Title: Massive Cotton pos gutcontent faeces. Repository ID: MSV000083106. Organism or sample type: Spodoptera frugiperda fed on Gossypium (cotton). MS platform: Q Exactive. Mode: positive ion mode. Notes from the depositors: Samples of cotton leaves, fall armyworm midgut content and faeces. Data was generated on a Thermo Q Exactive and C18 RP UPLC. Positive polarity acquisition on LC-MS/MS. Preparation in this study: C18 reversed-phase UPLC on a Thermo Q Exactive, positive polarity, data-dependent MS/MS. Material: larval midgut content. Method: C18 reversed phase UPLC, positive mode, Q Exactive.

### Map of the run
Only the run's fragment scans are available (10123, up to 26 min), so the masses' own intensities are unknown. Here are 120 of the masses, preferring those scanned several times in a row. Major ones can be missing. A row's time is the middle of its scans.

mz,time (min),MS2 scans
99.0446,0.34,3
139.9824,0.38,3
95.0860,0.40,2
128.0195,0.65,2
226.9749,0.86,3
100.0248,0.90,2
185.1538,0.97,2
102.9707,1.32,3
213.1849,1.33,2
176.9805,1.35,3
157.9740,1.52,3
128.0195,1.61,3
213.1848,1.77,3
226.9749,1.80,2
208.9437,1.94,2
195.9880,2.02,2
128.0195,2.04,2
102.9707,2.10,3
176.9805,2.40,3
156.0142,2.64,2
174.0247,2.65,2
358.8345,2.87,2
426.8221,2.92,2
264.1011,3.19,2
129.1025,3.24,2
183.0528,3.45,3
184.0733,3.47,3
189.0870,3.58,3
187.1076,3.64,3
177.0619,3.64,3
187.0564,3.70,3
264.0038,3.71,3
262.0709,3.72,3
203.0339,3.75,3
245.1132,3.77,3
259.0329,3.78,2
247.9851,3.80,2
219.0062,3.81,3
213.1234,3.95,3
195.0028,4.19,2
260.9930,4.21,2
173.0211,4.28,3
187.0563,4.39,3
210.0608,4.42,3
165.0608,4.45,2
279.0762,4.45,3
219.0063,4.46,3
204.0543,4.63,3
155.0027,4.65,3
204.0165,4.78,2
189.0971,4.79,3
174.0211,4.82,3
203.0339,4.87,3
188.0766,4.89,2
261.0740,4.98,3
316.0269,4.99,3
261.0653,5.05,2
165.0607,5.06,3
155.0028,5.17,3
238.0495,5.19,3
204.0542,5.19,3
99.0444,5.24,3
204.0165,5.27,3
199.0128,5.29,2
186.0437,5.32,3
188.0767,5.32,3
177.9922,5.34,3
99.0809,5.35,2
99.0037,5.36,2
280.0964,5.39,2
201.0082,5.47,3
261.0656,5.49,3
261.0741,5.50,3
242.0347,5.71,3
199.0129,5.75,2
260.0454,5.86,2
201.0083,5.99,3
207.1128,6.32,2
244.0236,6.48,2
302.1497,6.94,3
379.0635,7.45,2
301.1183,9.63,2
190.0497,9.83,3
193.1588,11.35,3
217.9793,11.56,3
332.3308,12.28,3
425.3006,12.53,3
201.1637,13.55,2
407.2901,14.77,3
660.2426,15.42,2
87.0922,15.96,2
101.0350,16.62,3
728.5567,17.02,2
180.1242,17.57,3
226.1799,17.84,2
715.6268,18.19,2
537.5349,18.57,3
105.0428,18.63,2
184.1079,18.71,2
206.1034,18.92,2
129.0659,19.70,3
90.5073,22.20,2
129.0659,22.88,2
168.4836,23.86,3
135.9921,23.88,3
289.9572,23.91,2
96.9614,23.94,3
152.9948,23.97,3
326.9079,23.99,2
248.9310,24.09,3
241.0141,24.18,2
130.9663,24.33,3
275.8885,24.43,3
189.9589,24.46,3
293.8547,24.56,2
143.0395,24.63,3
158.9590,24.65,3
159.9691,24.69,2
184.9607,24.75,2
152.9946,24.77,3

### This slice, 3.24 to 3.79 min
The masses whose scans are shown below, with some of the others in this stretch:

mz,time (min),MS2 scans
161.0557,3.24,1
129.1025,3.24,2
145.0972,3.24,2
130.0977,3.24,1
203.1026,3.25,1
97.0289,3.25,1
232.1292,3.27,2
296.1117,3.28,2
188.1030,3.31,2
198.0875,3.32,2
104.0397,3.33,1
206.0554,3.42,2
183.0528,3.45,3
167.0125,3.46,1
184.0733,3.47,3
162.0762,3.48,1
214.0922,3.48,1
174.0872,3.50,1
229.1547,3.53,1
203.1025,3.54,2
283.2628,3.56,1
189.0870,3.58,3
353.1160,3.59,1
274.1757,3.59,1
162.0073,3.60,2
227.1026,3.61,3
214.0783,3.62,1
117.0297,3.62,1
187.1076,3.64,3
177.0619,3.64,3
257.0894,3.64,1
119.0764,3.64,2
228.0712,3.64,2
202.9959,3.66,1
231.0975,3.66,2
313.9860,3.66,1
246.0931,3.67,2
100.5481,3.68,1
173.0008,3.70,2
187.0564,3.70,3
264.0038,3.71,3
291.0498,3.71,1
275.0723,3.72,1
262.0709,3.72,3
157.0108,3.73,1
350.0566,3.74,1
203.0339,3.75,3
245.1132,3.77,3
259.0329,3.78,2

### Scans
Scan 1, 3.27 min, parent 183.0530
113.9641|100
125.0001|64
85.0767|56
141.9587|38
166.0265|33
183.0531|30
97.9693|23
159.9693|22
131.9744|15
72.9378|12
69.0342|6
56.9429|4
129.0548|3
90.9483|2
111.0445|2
The ion is C6H12KN2O2+. This ion alone may not settle the call. Some main peaks are unassigned, so the spectrum may be mixed.

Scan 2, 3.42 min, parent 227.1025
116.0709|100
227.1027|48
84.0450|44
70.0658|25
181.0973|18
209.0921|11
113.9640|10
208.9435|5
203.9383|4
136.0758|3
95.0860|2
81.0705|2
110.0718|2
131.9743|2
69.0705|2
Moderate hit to PyroGlu-Pro, O=C1CCC(C(=O)N2CCCC2C(=O)O)N1; C10H14N2O4 as [M+H]+. The formula is firmer than the structure.
Assigned peaks:
- 227.1027 = precursor
- 209.0921 = C10H13N2O3+ (H2O lost)
- 181.0973 = C9H13N2O2+ (CH2O2 lost)
- 116.0709 = C5H10NO2+ (C5H5NO2 lost)
- 84.0450 = C4H6NO+ (C6H9NO3 lost)
- 70.0658 = C4H8N+ (C6H7NO4 lost)

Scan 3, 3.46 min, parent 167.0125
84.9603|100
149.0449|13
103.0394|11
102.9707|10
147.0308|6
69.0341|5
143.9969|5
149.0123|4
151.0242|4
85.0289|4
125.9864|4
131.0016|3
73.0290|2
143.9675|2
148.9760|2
Likely inorganic or metal-containing ion. A better scan would help confirm this.

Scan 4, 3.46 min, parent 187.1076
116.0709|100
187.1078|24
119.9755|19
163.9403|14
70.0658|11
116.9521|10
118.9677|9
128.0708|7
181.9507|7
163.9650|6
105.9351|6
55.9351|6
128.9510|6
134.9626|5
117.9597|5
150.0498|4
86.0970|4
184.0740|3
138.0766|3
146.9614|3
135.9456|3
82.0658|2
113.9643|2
C8H15N2O3+; most likely C8H14N2O3 as [M+H]+. No structure assigned.
Chance of each structure for C8H14N2O3 [M+H]+:
- Alanyl-proline, CC(N)C(=O)N1CCCC1C(=O)O 14%
- 1-(3-amino-3-oxopropyl)pyrrolidine-2-carboxylic acid, NC(=O)CCN1CCCC1C(=O)O 12%
- 1-(acetamidomethyl)pyrrolidine-2-carboxylic acid, CC(=O)NCN1CCCC1C(=O)O 3%
- something else 71%
Assigned peaks:
- 187.1078 = precursor
- 128.0708 = C6H10NO2+ (C2H5NO lost)
- 116.0709 = C5H10NO2+ (C3H5NO lost)
- 70.0658 = C4H8N+ (C4H7NO3 lost)

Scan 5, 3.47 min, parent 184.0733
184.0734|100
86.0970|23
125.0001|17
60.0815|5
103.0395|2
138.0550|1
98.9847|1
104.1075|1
The ion is C5H15NO4P+.
Assigned peaks:
- 184.0734 = precursor
- 125.0001 = C2H6O4P+ (C3H9N lost)
- 86.0970 = C5H12N+ (H3PO4 lost)
- 60.0815 = C3H10N+ (C2H5O4P lost)

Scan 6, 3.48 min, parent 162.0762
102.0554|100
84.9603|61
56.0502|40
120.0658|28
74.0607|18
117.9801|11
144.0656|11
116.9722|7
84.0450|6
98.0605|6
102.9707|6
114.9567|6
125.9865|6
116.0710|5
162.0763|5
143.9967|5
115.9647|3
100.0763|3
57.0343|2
C6H12NO4+; most likely C6H11NO4 as [M+H]+. No structure assigned. Likely class: Carboxylic acids and derivatives.
Chance of each structure for C6H11NO4 [M+H]+:
- N-acetyl-threonine, CC(=O)NC(C(=O)O)C(C)O 15%
- O-acetyl-threonine, CC(=O)OC(C)C(N)C(=O)O 5%
- something else 80%
Assigned peaks:
- 162.0763 = precursor
- 144.0656 = C6H10NO3+ (H2O lost)
- 120.0658 = C4H10NO3+ (C2H2O lost)
- 116.0710 = C5H10NO2+ (CH2O2 lost)
- 102.0554 = C4H8NO2+ (C2H4O2 lost)
- 98.0605 = C5H8NO+ (CH2O2 + H2O lost)
- 84.0450 = C4H6NO+ (C2H6O3 lost)
- 74.0607 = C3H8NO+ (C3H4O3 lost)
- 56.0502 = C3H6N+ (C3H6O4 lost)

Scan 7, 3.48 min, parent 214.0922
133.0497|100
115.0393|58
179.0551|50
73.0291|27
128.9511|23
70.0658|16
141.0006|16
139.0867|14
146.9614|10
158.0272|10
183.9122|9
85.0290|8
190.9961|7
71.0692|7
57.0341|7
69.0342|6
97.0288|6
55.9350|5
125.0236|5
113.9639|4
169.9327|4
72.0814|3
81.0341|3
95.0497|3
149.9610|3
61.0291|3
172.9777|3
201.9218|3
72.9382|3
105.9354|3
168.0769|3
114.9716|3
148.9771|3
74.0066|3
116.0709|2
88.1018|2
C6H16NO7+; most likely C6H12O7 as [M+NH4]+. No structure assigned.
Chance of each structure for C6H12O7 [M+NH4]+:
- Gluconic acid, O=C(O)C(O)C(O)C(O)C(O)CO 21%
- something else 79%
Assigned peaks:
- 179.0551 = C6H11O6+ (H2O + NH3 lost)
- 133.0497 = C5H9O4+
- 125.0236 = C6H5O3+
- 115.0393 = C5H7O3+
- 97.0288 = C5H5O2+
- 85.0290 = C4H5O2+
- 73.0291 = C3H5O2+
- 69.0342 = C4H5O+
- 57.0341 = C3H5O+

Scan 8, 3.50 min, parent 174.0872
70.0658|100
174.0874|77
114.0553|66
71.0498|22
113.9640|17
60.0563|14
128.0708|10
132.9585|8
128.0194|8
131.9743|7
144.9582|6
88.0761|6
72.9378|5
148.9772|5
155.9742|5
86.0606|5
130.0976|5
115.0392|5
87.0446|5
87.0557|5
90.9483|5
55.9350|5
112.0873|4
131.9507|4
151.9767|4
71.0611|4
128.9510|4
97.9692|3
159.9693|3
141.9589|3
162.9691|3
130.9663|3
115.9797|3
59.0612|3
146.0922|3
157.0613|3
C6H12N3O3+; most likely C6H11N3O3 as [M+H]+. No structure assigned.
Chance of each structure for C6H11N3O3 [M+H]+:
- 2-oxoarginine, N=C(N)NCCCC(=O)C(=O)O 18%
- something else 82%
Assigned peaks:
- 174.0874 = precursor
- 130.0976 = C5H12N3O+ (CO2 lost)
- 115.0392 = C5H7O3+ (CH5N3 lost)
- 114.0553 = C5H8NO2+ (CH4N2O lost)
- 112.0873 = C5H10N3+ (CH2O3 lost)
- 88.0761 = C4H10NO+ (C2H2N2O2 lost)
- 87.0557 = C3H7N2O+ (C3H5NO2 lost)
- 87.0446 = C4H7O2+ (C2H5N3O lost)
- 86.0606 = C4H8NO+ (C2H4N2O2 lost)
- 71.0498 = C4H7O+ (C2H5N3O2 lost)
- 70.0658 = C4H8N+ (C2H4N2O3 lost)

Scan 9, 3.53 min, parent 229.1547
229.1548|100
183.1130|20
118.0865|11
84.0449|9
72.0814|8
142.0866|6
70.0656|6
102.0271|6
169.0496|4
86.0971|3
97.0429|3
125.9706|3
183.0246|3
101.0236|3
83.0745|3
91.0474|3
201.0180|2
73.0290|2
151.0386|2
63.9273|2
C11H21N2O3+; most likely C11H20N2O3 as [M+H]+. No structure assigned. Likely class: Carboxylic acids and derivatives.
Assigned peaks:
- 229.1548 = precursor
- 183.1130 = C9H15N2O2+ (C2H6O lost)
- 142.0866 = C7H12NO2+ (C4H9NO lost)
- 118.0865 = C5H12NO2+ (C6H9NO lost)
- 101.0236 = C4H5O3+ (C7H16N2 lost)
- 86.0971 = C5H12N+ (C6H9NO3 lost)
- 84.0449 = C4H6NO+ (C7H15NO2 lost)
- 73.0290 = C3H5O2+ (C8H16N2O lost)
- 72.0814 = C4H10N+ (C7H11NO3 lost)
- 70.0656 = C4H8N+ (C7H13NO3 lost)

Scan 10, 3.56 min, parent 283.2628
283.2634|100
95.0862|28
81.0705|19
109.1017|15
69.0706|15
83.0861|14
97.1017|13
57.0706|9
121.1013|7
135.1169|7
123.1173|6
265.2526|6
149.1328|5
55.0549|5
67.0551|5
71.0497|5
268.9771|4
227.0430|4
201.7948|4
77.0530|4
C18H35O2+; most likely C18H34O2 as [M+H]+. No structure assigned.
Assigned peaks:
- 283.2634 = precursor
- 265.2526 = C18H33O+ (H2O lost)
- 149.1328 = C11H17+
- 135.1169 = C10H15+
- 123.1173 = C9H15+ (C9H20O2 lost)
- 121.1013 = C9H13+
- 109.1017 = C8H13+ (C10H22O2 lost)
- 97.1017 = C7H13+ (C11H22O2 lost)
- 95.0862 = C7H11+ (C11H24O2 lost)
- 83.0861 = C6H11+
- 81.0705 = C6H9+
- 71.0497 = C4H7O+
- 69.0706 = C5H9+
- 67.0551 = C5H7+
- 57.0706 = C4H9+
- 55.0549 = C4H7+

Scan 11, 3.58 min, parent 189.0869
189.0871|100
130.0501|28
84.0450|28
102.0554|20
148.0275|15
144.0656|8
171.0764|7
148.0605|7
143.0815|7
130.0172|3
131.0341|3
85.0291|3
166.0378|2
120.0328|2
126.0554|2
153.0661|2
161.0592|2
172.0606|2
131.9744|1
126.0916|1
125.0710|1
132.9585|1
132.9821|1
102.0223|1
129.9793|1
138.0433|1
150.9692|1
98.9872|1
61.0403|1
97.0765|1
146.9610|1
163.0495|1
C7H13N2O4+; most likely C7H12N2O4 as [M+H]+. No structure assigned. Likely class: Carboxylic acids and derivatives.
Chance of each structure for C7H12N2O4 [M+H]+:
- 2-(1-aminoethylideneamino)pentanedioic acid, CC(N)=NC(CCC(=O)O)C(=O)O 44%
- 2-(ethyldiazenyl)pentanedioic acid, CCN=NC(CCC(=O)O)C(=O)O 6%
- 2-(methyliminomethylamino)pentanedioic acid, CN=CNC(CCC(=O)O)C(=O)O 5%
- something else 45%
Assigned peaks:
- 189.0871 = precursor
- 172.0606 = C7H10NO4+ (NH3 lost)
- 171.0764 = C7H11N2O3+ (H2O lost)
- 153.0661 = C7H9N2O2+ (2 H2O lost)
- 148.0605 = C5H10NO4+ (C2H3N lost)
- 144.0656 = C6H10NO3+ (CH3NO lost)
- 143.0815 = C6H11N2O2+ (CH2O2 lost)
- 131.0341 = C5H7O4+ (C2H6N2 lost)
- 130.0501 = C5H8NO3+ (C2H5NO lost)
- 126.0554 = C6H8NO2+ (CH5NO2 lost)
- 102.0554 = C4H8NO2+ (C3H5NO2 lost)
- 85.0291 = C4H5O2+ (C3H8N2O2 lost)
- 84.0450 = C4H6NO+ (C3H7NO3 lost)

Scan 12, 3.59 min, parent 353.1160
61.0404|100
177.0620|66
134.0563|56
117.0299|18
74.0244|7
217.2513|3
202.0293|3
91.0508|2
The ion is C8H17N8O8+.
Assigned peaks:
- 177.0620 = C4H9N4O4+ (C4H8N4O4 lost)
- 134.0563 = C3H8N3O3+
- 117.0299 = C3H5N2O3+
- 74.0244 = C2H4NO2+

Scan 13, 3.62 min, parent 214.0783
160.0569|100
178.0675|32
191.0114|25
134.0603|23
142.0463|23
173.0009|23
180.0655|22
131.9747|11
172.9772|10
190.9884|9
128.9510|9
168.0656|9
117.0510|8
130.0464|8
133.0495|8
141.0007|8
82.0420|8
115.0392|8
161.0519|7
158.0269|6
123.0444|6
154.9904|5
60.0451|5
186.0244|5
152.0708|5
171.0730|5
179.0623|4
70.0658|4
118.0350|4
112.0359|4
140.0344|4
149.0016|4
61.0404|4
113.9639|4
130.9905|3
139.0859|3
Fragments with one fitting formula: 115.0392 C5H7O3+. No formula scored well. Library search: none.

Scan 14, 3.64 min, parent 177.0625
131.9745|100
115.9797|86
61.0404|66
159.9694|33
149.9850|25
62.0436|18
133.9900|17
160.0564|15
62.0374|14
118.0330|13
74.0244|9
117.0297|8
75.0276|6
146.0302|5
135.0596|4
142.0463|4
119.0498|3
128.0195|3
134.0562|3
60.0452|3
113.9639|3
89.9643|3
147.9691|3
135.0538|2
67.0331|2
Best ion formula, uncertain: C4H9N4O4+. A better scan would help confirm this. Some main peaks are unassigned, so the spectrum may be mixed.

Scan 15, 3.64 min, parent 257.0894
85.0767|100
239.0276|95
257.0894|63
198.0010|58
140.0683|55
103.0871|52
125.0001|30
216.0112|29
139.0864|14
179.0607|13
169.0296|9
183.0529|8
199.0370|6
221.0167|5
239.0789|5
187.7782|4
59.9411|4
Fragments with one fitting formula: 103.0871 C4H11N2O+, 85.0767 C4H9N2+. No formula scored well. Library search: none.

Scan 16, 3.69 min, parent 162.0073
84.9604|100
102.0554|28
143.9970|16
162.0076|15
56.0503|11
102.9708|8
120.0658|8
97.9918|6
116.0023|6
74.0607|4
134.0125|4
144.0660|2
Reads as calcium adduct ion (CaC3H8NO4+).

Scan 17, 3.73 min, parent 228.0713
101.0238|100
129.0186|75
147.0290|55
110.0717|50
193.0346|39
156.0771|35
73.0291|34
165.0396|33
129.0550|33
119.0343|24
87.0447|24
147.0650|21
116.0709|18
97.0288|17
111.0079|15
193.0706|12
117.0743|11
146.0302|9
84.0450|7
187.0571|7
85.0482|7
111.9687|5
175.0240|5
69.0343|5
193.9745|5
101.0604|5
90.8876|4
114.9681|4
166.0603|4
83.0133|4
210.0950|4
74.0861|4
C6H14NO8+; most likely C6H10O8 as [M+NH4]+. No structure assigned.
Chance of each structure for C6H10O8 [M+NH4]+:
- 5-formyloxy-2,3,4,5-tetrahydroxypentanoic acid, O=COC(O)C(O)C(O)C(O)C(=O)O 14%
- Mucic acid, O=C(O)C(O)C(O)C(O)C(O)C(=O)O 5%
- something else 81%
Assigned peaks:
- 193.0346 = C6H9O7+ (H2O + NH3 lost)
- 175.0240 = C6H7O6+ (2 H2O + NH3 lost)
- 165.0396 = C5H9O6+ (CH5NO2 lost)
- 147.0290 = C5H7O5+
- 129.0186 = C5H5O4+
- 119.0343 = C4H7O4+ (C2H7NO4 lost)
- 111.0079 = C5H3O3+
- 101.0604 = C5H9O2+ (CH5NO6 lost)
- 101.0238 = C4H5O3+
- 97.0288 = C5H5O2+
- 87.0447 = C4H7O2+ (C2H7NO6 lost)
- 83.0133 = C4H3O2+
- 73.0291 = C3H5O2+ (C3H9NO6 lost)
- 69.0343 = C4H5O+

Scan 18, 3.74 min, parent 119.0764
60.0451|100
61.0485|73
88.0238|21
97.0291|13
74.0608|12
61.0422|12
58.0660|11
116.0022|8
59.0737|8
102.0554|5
Fragments with one fitting formula: 58.0660 C3H8N+. No formula scored well. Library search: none.

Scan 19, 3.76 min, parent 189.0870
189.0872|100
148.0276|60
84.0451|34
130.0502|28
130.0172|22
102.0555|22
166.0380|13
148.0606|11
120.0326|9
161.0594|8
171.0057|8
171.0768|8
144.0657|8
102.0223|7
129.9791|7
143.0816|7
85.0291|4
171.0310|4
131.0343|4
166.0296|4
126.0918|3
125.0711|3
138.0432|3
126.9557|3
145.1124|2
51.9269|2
C7H13N2O4+; most likely C7H12N2O4 as [M+H]+. No structure assigned. Likely class: Carboxylic acids and derivatives.
Chance of each structure for C7H12N2O4 [M+H]+:
- 2-(1-aminoethylideneamino)pentanedioic acid, CC(N)=NC(CCC(=O)O)C(=O)O 9%
- 2-(methyliminomethylamino)pentanedioic acid, CN=CNC(CCC(=O)O)C(=O)O 4%
- something else 87%
Assigned peaks:
- 189.0872 = precursor
- 171.0768 = C7H11N2O3+ (H2O lost)
- 148.0606 = C5H10NO4+ (C2H3N lost)
- 144.0657 = C6H10NO3+ (CH3NO lost)
- 143.0816 = C6H11N2O2+ (CH2O2 lost)
- 131.0343 = C5H7O4+ (C2H6N2 lost)
- 130.0502 = C5H8NO3+ (C2H5NO lost)
- 125.0711 = C6H9N2O+ (CH2O2 + H2O lost)
- 120.0326 = C6H4N2O+•
- 102.0555 = C4H8NO2+ (C3H5NO2 lost)
- 85.0291 = C4H5O2+ (C3H8N2O2 lost)
- 84.0451 = C4H6NO+ (C3H7NO3 lost)

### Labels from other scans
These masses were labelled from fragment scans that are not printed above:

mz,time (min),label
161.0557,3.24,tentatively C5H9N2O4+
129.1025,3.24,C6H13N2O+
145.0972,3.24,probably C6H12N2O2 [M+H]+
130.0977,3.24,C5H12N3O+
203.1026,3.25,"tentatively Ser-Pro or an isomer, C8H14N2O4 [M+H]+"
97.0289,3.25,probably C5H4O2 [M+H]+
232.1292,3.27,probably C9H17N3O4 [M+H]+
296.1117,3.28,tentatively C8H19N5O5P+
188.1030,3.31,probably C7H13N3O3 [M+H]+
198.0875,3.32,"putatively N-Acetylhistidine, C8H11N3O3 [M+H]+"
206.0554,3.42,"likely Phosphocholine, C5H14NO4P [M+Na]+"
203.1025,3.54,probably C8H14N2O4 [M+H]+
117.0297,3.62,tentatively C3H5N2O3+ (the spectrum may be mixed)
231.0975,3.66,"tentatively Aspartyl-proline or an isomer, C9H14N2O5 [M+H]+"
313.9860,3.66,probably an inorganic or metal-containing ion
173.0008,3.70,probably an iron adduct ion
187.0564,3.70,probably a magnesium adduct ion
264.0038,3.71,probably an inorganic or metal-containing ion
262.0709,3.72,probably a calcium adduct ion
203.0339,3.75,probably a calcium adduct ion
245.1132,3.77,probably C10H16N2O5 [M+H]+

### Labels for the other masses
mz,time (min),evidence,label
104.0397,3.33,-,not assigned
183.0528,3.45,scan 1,probably C6H12KN2O2+ (the spectrum may be mixed)
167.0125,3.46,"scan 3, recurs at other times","probably an inorganic or metal-containing ion (perhaps background, or a peak's tail)"
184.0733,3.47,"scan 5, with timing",probably [M+H]+ of the molecule that gives 206.0554 (likely Phosphocholine)
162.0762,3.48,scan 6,probably C6H11NO4 [M+H]+
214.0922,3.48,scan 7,probably C6H12O7 [M+NH4]+
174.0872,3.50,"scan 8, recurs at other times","probably C6H11N3O3 [M+H]+ (perhaps background, or a peak's tail)"
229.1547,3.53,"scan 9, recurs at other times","probably C11H20N2O3 [M+H]+ (perhaps background, or a peak's tail)"
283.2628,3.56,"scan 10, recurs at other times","probably C18H34O2 [M+H]+ (perhaps background, or a peak's tail)"
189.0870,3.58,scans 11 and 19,probably C7H12N2O4 [M+H]+
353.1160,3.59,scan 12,C8H17N8O8+
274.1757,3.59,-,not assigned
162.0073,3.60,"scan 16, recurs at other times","probably a calcium adduct ion (perhaps background, or a peak's tail)"
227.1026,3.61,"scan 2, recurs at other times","tentatively PyroGlu-Pro or an isomer, C10H14N2O4 [M+H]+ (perhaps background, or a peak's tail)"
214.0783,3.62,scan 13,not assigned
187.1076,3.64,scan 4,probably C8H14N2O3 [M+H]+
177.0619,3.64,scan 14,tentatively C4H9N4O4+ (the spectrum may be mixed)
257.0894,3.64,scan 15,not assigned
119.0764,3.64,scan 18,not assigned
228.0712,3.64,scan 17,probably C6H10O8 [M+NH4]+
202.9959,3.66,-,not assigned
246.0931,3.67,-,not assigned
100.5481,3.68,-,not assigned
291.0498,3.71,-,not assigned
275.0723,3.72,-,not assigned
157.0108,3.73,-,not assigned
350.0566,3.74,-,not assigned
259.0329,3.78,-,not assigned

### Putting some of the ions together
- At 3.42 min, 2 masses probably come from one molecule, likely Phosphocholine (C5H14NO4P): 206.0554 [M+Na]+ and 184.0733 [M+H]+.